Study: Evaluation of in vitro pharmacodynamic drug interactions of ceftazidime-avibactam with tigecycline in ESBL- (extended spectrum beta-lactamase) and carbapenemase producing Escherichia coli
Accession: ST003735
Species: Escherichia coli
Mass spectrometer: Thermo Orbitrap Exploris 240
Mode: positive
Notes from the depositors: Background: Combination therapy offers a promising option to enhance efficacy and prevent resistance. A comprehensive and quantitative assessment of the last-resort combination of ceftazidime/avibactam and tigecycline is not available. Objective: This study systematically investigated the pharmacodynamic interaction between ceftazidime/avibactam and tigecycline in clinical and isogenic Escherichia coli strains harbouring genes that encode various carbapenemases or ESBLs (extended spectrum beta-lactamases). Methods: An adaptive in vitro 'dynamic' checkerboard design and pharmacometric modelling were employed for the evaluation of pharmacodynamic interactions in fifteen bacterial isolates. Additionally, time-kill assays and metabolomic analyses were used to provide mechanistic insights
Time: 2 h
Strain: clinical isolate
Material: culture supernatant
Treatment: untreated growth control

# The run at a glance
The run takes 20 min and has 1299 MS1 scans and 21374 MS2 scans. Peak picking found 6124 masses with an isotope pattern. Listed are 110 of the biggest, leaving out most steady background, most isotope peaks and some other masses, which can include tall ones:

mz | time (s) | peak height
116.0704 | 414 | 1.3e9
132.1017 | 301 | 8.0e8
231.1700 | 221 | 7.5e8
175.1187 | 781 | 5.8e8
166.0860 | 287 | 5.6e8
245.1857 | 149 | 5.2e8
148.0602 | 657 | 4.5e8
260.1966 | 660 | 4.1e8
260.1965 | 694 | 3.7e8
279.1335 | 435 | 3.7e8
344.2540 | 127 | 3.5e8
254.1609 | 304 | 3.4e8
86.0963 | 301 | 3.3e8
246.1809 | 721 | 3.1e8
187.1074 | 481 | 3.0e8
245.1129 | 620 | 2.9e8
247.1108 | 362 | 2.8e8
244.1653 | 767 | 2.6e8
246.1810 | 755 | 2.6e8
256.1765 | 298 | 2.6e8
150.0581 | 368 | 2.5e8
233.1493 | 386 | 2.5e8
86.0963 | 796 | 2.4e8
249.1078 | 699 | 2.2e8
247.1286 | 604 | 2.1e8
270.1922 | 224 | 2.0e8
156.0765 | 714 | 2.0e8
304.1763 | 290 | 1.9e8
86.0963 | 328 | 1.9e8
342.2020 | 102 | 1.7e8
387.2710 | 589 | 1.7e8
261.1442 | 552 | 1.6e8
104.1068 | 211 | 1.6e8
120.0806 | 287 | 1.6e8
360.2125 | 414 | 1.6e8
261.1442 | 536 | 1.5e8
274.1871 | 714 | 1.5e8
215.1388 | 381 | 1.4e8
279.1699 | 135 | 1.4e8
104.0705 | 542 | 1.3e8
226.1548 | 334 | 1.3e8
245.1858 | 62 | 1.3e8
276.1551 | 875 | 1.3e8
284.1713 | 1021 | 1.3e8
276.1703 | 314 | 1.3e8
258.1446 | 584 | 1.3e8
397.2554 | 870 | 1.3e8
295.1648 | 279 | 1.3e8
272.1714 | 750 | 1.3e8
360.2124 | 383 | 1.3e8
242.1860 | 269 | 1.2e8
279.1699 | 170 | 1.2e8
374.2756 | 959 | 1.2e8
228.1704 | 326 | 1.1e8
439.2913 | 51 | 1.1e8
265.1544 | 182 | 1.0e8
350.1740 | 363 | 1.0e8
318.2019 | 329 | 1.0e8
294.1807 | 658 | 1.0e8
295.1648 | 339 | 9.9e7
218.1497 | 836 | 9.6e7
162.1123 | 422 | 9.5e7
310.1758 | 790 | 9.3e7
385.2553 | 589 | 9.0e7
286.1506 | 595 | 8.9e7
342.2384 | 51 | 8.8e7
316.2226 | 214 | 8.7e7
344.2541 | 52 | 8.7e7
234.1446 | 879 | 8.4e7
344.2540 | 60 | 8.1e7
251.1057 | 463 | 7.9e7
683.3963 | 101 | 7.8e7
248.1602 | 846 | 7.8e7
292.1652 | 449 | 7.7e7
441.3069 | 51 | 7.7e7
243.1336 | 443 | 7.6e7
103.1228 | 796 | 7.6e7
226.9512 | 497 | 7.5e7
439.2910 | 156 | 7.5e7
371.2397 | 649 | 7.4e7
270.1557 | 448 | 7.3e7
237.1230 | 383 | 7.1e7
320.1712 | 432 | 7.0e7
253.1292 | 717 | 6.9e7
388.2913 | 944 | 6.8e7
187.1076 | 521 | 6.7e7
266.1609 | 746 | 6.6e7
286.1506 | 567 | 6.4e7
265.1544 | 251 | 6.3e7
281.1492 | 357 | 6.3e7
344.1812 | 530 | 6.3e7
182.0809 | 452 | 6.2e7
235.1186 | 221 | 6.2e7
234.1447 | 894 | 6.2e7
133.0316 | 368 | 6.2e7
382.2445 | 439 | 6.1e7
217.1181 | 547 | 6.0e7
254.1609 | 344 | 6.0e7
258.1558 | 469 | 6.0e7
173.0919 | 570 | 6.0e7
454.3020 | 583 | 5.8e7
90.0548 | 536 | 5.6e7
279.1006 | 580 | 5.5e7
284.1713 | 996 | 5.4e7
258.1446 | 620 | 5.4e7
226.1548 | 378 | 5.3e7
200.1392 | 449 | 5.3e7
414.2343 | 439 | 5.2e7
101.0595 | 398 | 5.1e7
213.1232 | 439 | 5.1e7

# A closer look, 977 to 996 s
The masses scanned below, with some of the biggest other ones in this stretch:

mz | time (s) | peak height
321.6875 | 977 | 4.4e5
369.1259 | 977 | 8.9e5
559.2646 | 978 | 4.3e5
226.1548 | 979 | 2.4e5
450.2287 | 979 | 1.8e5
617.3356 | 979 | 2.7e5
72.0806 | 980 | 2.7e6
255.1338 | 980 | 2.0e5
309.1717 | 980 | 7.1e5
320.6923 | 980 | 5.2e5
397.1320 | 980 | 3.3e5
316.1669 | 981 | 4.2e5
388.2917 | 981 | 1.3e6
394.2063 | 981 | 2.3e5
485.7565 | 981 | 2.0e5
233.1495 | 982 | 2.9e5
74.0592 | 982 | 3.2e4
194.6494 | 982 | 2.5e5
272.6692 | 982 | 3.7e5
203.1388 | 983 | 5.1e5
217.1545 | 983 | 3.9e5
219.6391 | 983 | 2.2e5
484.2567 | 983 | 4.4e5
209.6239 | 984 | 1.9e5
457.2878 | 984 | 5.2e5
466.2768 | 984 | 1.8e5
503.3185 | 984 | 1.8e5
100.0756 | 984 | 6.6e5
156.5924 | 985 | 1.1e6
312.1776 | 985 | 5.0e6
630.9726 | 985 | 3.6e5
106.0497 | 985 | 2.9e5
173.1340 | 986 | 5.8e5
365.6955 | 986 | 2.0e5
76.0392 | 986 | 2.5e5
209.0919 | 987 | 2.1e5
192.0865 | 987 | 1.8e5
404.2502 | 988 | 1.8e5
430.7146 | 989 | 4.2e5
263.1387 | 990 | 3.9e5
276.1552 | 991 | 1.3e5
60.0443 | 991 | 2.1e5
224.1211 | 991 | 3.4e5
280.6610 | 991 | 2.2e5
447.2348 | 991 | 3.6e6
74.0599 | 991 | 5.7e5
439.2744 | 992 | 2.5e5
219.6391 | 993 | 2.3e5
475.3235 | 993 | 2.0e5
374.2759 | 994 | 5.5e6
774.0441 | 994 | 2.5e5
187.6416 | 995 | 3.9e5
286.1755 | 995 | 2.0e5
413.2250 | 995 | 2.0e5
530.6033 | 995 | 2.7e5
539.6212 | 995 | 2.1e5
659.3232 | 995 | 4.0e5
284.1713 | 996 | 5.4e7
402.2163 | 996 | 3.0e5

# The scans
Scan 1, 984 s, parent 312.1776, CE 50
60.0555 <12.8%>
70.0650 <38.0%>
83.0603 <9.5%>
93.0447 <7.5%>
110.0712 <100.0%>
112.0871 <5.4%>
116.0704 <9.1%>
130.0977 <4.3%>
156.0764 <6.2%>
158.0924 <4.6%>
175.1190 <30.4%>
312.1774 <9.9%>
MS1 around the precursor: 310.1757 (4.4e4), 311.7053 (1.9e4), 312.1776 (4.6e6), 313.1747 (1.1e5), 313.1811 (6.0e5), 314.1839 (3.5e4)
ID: Tentatively arginylhistidine, N=C(N)NCCCC(N)C(=O)NC(Cc1cnc[nH]1)C(=O)O or a related isomer (C12H21N7O3, [M+H]+). Confidence 0.51. Likely class: Carboxylic acids and derivatives.
Possible structures for C12H21N7O3 [M+H]+ (probability):
arginylhistidine, N=C(N)NCCCC(N)C(=O)NC(Cc1cnc[nH]1)C(=O)O: 0.32
histidylarginine, NC(N)=NCCCC(NC(=O)C(N)Cc1cnc[nH]1)C(=O)O: 0.05
none of these: 0.63
Fragment ions:
70.0650: C4H8N+
83.0603: C4H7N2+
93.0447: C5H5N2+
110.0712: C5H8N3+
112.0871: C5H10N3+
116.0704: C5H10NO2+
130.0977: C5H12N3O+
156.0764: C6H10N3O2+
158.0924: C6H12N3O2+
175.1190: C6H15N4O2+
312.1774: precursor

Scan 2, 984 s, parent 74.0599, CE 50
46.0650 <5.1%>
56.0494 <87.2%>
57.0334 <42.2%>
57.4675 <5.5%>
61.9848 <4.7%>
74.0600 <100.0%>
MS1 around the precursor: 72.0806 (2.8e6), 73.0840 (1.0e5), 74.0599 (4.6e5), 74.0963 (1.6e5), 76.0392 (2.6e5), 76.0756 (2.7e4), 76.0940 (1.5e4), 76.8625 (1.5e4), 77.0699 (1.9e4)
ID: Likely formula C3H7NO ([M+H]+, ion C3H8NO+). Confidence 0.89.
Possible structures for C3H7NO [M+H]+ (probability):
Aminoacetone, CC(=O)CN: 0.39
Propanamide, CCC(N)=O: 0.09
2-aminoprop-2-en-1-ol, C=C(N)CO: 0.03
none of these: 0.49
Fragment ions:
46.0650: C2H8N+ (loss of CO)
56.0494: C3H6N+ (loss of H2O)
57.0334: C3H5O+ (loss of NH3)
74.0600: precursor

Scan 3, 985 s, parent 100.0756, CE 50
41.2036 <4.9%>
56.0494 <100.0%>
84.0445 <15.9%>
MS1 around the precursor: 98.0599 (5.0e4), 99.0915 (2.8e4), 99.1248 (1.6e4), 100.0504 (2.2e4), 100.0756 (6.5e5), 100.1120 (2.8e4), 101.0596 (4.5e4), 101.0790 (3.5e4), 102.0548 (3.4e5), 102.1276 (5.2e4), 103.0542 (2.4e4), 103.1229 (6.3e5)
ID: The ion is C5H10NO+. Confidence 0.99.
Fragment ions:
56.0494: C3H6N+ (loss of C2H4O)
84.0445: C4H6NO+ (loss of CH4)

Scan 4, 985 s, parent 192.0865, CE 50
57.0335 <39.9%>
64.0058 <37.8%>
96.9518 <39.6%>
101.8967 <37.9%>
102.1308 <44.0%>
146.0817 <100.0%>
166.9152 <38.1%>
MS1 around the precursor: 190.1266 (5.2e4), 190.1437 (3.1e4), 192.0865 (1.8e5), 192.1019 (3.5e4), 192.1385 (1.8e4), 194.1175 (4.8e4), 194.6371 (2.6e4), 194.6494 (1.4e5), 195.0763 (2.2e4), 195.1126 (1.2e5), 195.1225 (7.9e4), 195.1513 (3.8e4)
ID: Best ion formula, uncertain: C7H14NO5+. Much of the strong signal is not assigned to this ion.

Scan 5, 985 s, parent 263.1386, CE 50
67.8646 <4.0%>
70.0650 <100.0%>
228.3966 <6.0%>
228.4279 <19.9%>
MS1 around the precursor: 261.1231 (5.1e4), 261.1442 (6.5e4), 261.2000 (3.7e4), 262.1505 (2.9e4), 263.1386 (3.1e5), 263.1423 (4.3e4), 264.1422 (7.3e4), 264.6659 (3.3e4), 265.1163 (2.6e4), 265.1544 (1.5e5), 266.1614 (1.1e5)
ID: Best ion formula, uncertain: C14H19N2O3+. Confidence 0.59.
Possible structures for C14H18N2O3 [M+H]+ (probability):
Prolylyphenylalanine, O=C(O)C(Cc1ccccc1)NC(=O)C1CCCN1: 0.20
none of these: 0.80
Fragment ions:
70.0650: C4H8N+

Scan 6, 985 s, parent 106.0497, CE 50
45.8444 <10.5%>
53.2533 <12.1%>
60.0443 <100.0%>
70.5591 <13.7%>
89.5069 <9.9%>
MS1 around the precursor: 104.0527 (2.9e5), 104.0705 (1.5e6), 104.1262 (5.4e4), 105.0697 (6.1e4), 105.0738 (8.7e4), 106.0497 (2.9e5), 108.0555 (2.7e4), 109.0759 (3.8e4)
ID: Likely formula C3H7NO3 ([M+H]+, ion C3H8NO3+). Confidence 0.92. Likely class: Carboxylic acids and derivatives. A better scan would help confirm this.
Possible structures for C3H7NO3 [M+H]+ (probability):
SERINE, NC(CO)C(=O)O: 0.46
[(1S)-1-carboxyethyl]-oxidoazanium, CC([NH2+][O-])C(=O)O: 0.04
none of these: 0.50
Fragment ions:
60.0443: C2H6NO+ (loss of CH2O2)

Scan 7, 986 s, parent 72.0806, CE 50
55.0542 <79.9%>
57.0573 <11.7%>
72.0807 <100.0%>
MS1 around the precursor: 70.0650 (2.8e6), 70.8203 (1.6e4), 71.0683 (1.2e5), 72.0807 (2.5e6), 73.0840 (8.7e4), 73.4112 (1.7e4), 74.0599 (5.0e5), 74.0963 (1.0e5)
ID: The ion is C4H10N+. Possibly formed in the source. Confidence 1.00.
Fragment ions:
55.0542: C4H7+ (loss of NH3)
72.0807: precursor

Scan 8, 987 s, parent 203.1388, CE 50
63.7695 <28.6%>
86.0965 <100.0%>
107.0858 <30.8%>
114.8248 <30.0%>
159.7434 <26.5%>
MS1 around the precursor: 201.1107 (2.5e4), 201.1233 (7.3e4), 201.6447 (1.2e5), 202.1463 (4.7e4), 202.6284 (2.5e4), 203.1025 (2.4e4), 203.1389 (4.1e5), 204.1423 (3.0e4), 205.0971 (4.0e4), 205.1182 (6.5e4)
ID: Likely formula C9H18N2O3 ([M+H]+, ion C9H19N2O3+). A better scan would help confirm this. Confidence 0.93.
Possible structures for C9H18N2O3 [M+H]+ (probability):
Ala-Ile, CCC(C)C(NC(=O)C(C)N)C(=O)O: 0.22
Ala-Leu, CC(C)CC(NC(=O)C(C)N)C(=O)O: 0.04
none of these: 0.74
Fragment ions:
86.0965: C5H12N+
107.0858: C8H11+

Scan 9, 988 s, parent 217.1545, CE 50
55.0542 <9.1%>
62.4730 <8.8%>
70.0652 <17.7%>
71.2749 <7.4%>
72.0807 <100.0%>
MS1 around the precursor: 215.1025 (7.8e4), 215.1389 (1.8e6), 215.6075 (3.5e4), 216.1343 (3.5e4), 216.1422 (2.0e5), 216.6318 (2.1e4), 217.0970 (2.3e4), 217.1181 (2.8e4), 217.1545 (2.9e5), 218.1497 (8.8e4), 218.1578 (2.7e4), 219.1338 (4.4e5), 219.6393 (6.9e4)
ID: Likely formula C10H20N2O3 ([M+H]+, ion C10H21N2O3+). Confidence 0.97. Likely class: Carboxylic acids and derivatives.
Possible structures for C10H20N2O3 [M+H]+ (probability):
Valylvaline, CC(C)C(N)C(=O)NC(C(=O)O)C(C)C: 0.15
none of these: 0.85
Fragment ions:
55.0542: C4H7+
70.0652: C4H8N+
72.0807: C4H10N+

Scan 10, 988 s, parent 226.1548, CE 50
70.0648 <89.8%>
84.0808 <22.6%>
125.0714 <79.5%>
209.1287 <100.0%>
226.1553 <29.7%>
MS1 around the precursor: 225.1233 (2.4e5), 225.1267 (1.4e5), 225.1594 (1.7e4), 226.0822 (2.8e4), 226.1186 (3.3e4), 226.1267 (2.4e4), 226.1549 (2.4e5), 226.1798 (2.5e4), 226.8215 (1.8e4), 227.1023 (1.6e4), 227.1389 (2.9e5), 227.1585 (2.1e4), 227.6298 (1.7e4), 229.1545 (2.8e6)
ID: Likely formula C11H19N3O2 ([M+H]+, ion C11H20N3O2+). Confidence 0.82. Likely class: Carboxylic acids and derivatives.
Fragment ions:
70.0648: C4H8N+
84.0808: C5H10N+
125.0714: C6H9N2O+
209.1287: C11H17N2O2+ (loss of NH3)
226.1553: precursor

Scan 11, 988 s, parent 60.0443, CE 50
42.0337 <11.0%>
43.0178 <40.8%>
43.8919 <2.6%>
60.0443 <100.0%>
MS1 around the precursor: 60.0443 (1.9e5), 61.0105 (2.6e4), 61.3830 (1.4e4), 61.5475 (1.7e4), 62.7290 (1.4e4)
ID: Likely Acetamide, CC(N)=O (C2H5NO, [M+H]+). Confidence 0.81. Likely class: Carboximidic acids and derivatives.
Possible structures for C2H5NO [M+H]+ (probability):
Acetamide, CC(N)=O: 0.81
none of these: 0.19
Fragment ions:
42.0337: C2H4N+ (loss of H2O)
43.0178: C2H3O+ (loss of NH3)
60.0443: precursor

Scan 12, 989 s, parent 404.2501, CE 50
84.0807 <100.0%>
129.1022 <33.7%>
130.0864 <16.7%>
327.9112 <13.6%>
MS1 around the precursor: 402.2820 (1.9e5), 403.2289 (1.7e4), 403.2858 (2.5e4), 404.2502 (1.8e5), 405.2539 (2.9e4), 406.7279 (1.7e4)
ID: Tentatively lysylglutamyllysine, NCCCCC(N)C(=O)NC(CCC(=O)O)C(=O)NC(CCCCN)C(=O)O or a related isomer (C17H33N5O6, [M+H]+). Confidence 0.64. Likely class: Polypeptides.
Fragment ions:
84.0807: C5H10N+
129.1022: C6H13N2O+
130.0864: C6H12NO2+

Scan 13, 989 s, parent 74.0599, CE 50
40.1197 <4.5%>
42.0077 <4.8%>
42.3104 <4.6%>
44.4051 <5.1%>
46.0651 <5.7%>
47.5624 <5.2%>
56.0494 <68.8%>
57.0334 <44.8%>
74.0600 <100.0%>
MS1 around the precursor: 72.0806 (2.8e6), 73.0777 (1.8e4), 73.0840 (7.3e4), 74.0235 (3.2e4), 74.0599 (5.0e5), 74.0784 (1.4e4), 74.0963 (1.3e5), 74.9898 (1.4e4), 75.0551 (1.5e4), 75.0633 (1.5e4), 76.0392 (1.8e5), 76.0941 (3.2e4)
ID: Likely formula C3H7NO ([M+H]+, ion C3H8NO+). Confidence 0.89.
Possible structures for C3H7NO [M+H]+ (probability):
Aminoacetone, CC(=O)CN: 0.39
Propanamide, CCC(N)=O: 0.09
2-aminoprop-2-en-1-ol, C=C(N)CO: 0.03
none of these: 0.49
Fragment ions:
46.0651: C2H8N+ (loss of CO)
56.0494: C3H6N+ (loss of H2O)
57.0334: C3H5O+ (loss of NH3)
74.0600: precursor

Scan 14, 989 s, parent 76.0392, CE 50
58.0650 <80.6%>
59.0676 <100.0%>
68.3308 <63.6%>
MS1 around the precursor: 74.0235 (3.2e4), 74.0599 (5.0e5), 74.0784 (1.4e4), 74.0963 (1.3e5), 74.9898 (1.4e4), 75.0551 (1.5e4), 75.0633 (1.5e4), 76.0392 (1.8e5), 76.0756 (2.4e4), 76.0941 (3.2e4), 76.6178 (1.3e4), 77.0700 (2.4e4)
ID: Best ion formula, uncertain: C2H6NO2+. Much of the strong signal is not assigned to this ion.

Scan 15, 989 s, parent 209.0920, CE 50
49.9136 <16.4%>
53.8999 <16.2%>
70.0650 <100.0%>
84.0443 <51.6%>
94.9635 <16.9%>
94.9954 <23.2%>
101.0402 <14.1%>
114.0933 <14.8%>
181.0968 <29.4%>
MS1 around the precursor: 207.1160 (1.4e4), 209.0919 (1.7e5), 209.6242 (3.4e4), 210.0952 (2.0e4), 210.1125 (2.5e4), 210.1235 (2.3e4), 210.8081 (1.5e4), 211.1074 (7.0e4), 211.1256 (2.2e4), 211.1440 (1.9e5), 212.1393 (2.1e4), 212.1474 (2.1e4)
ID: The ion is C10H13N2O3+. A better scan would help confirm this. Confidence 0.98.
Possible structures for C10H14N2O4 [M+H-H2O]+ (probability):
PyroGlu-Pro, O=C1CCC(C(=O)N2CCCC2C(=O)O)N1: 0.14
none of these: 0.86
Fragment ions:
70.0650: C4H8N+
84.0443: C4H6NO+
181.0968: C9H13N2O2+ (loss of CO)

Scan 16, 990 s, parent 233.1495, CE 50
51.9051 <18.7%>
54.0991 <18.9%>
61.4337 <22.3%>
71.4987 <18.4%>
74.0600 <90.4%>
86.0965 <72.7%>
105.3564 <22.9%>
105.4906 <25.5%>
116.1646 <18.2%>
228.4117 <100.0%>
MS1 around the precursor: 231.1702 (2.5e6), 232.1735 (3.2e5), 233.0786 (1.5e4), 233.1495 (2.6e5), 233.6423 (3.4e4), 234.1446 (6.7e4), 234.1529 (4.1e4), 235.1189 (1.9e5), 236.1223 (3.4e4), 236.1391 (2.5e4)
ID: The ion is C10H21N2O4+. Much of the strong signal is not assigned to this ion.

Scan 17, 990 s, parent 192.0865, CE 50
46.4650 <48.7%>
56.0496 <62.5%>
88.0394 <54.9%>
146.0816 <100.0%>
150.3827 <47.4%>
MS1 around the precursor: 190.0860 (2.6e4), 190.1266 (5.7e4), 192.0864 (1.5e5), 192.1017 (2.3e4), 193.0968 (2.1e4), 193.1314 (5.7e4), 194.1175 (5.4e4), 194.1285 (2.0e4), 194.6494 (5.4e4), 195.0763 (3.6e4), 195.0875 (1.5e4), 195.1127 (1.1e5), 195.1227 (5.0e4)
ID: Likely formula C7H13NO5 ([M+H]+, ion C7H14NO5+). Confidence 0.85. Likely class: Carboxylic acids and derivatives.
Possible structures for C7H13NO5 [M+H]+ (probability):
CC(CO)NC(CC(=O)O)C(=O)O: 0.21
CCC(NC(CO)C(=O)O)C(=O)O: 0.19
CC(NC(C(=O)O)C(C)O)C(=O)O: 0.11
none of these: 0.49
Fragment ions:
56.0496: C3H6N+
88.0394: C3H6NO2+
146.0816: C6H12NO3+ (loss of CH2O2)

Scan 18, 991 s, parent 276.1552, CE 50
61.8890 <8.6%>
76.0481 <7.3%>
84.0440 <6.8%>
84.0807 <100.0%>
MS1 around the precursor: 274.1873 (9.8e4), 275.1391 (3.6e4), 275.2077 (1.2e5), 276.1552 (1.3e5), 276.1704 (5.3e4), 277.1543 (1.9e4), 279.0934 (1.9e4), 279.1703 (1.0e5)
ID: Likely formula C11H21N3O5 ([M+H]+, ion C11H22N3O5+). A better scan would help confirm this. Confidence 0.77.
Possible structures for C11H21N3O5 [M+H]+ (probability):
lysylglutamic acid, NCCCCC(N)C(=O)NC(CCC(=O)O)C(=O)O: 0.34
gamma-Glutamyllysine, NCCCCC(NC(=O)CCC(N)C(=O)O)C(=O)O: 0.08
NC(CCCCNC(=O)CCC(N)C(=O)O)C(=O)O: 0.04
none of these: 0.54
Fragment ions:
84.0440: C4H6NO+
84.0807: C5H10N+

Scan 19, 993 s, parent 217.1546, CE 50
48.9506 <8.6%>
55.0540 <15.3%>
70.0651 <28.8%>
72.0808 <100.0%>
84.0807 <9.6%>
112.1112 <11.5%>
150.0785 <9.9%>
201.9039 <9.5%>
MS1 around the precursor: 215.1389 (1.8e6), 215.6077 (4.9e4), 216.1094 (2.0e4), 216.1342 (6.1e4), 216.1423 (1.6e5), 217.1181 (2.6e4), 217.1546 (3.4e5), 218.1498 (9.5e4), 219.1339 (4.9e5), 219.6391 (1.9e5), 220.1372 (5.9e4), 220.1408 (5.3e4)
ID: Likely formula C10H20N2O3 ([M+H]+, ion C10H21N2O3+). Confidence 0.85.
Possible structures for C10H20N2O3 [M+H]+ (probability):
Valylvaline, CC(C)C(N)C(=O)NC(C(=O)O)C(C)C: 0.12
none of these: 0.88
Fragment ions:
55.0540: C4H7+
70.0651: C4H8N+
72.0808: C4H10N+
84.0807: C5H10N+
112.1112: C7H14N+

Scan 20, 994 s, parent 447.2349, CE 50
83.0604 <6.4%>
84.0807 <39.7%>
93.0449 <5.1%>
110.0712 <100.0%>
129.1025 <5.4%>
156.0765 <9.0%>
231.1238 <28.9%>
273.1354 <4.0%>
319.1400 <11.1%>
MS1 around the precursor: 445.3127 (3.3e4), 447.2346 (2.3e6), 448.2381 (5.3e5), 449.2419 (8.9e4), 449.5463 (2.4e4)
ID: [M+H]+ of C21H30N6O5; probably NCCCCC(N)C(=O)NC(Cc1cnc[nH]1)C(=O)NC(Cc1ccc(O)cc1)C(=O)O or a near isomer. Confidence 0.73. Likely class: Polypeptides.
Fragment ions:
83.0604: C4H7N2+
84.0807: C5H10N+
93.0449: C5H5N2+
110.0712: C5H8N3+
129.1025: C6H13N2O+
156.0765: C6H10N3O2+
231.1238: C12H15N4O+
319.1400: C15H19N4O4+

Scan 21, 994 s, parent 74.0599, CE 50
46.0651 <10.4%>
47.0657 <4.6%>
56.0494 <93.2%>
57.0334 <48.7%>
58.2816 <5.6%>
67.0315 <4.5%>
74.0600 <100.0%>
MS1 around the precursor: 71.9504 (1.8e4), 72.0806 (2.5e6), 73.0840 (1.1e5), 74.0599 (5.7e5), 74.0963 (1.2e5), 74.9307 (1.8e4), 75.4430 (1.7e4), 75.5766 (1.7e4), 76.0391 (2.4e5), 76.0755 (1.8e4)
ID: Likely formula C3H7NO ([M+H]+, ion C3H8NO+). Confidence 0.89.
Possible structures for C3H7NO [M+H]+ (probability):
Aminoacetone, CC(=O)CN: 0.39
Propanamide, CCC(N)=O: 0.09
2-aminoprop-2-en-1-ol, C=C(N)CO: 0.03
none of these: 0.49
Fragment ions:
46.0651: C2H8N+ (loss of CO)
56.0494: C3H6N+ (loss of H2O)
57.0334: C3H5O+ (loss of NH3)
74.0600: precursor

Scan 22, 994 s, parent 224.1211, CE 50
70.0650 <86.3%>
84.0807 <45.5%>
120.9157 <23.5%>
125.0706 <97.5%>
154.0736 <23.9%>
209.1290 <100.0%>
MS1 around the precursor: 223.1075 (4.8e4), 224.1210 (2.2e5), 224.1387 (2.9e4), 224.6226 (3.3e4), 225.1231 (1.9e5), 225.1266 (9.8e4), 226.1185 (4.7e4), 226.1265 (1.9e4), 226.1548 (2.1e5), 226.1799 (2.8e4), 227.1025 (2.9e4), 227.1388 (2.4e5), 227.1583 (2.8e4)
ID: Fragments with one fitting formula: 84.0807 C5H10N+, 70.0650 C4H8N+. Possible markers: 84.0807 (lysine or pipecolate immonium), 70.0650 (proline immonium).

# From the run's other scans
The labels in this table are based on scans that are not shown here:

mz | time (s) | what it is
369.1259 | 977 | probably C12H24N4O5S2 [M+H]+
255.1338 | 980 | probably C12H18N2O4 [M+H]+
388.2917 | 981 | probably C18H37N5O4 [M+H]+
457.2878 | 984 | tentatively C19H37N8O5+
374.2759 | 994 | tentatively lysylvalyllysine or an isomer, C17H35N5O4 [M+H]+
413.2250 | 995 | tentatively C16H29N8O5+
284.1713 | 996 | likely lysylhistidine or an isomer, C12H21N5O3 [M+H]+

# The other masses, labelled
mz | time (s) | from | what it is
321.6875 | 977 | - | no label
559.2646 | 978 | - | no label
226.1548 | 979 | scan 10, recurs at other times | probably C11H19N3O2 [M+H]+ (perhaps background, or a peak's tail)
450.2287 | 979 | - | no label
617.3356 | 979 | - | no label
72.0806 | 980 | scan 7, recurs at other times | C4H10N+ (perhaps background, or a peak's tail)
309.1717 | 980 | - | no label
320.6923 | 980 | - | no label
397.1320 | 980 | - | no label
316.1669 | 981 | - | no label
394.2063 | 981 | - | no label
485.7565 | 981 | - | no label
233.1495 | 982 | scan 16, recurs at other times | probably C10H21N2O4+ (the spectrum may be mixed) (perhaps background, or a peak's tail)
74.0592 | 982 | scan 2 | probably C3H7NO [M+H]+
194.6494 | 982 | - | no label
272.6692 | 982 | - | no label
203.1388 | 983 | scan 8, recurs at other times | probably C9H18N2O3 [M+H]+ (perhaps background, or a peak's tail)
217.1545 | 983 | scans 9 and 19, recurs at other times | probably C10H20N2O3 [M+H]+ (perhaps background, or a peak's tail)
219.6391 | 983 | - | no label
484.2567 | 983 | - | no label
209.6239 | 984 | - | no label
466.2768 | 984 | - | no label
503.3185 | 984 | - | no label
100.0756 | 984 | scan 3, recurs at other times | C5H10NO+ (perhaps background, or a peak's tail)
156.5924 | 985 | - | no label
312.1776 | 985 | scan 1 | tentatively arginylhistidine or an isomer, C12H21N7O3 [M+H]+
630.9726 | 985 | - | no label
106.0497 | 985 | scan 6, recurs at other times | probably C3H7NO3 [M+H]+ (perhaps background, or a peak's tail)
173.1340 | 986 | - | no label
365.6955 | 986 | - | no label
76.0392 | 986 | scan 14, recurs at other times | tentatively C2H6NO2+ (the spectrum may be mixed) (perhaps background, or a peak's tail)
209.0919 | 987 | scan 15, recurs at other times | probably C10H13N2O3+ (perhaps background, or a peak's tail)
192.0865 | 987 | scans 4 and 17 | probably C7H13NO5 [M+H]+
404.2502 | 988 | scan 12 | tentatively lysylglutamyllysine or an isomer, C17H33N5O6 [M+H]+
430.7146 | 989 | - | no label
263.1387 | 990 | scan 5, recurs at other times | tentatively C14H19N2O3+ (perhaps background, or a peak's tail)
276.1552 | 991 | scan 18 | probably C11H21N3O5 [M+H]+
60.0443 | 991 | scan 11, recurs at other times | likely Acetamide, C2H5NO [M+H]+ (perhaps background, or a peak's tail)
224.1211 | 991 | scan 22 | no label
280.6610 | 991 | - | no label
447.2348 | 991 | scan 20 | likely NCCCCC(N)C(=O)NC(Cc1cnc[nH]1)C(=O)NC(Cc1ccc(O)cc1)C(=O)O or an isomer, C21H30N6O5 [M+H]+
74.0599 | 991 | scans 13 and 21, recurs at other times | probably C3H7NO [M+H]+ (perhaps background, or a peak's tail)
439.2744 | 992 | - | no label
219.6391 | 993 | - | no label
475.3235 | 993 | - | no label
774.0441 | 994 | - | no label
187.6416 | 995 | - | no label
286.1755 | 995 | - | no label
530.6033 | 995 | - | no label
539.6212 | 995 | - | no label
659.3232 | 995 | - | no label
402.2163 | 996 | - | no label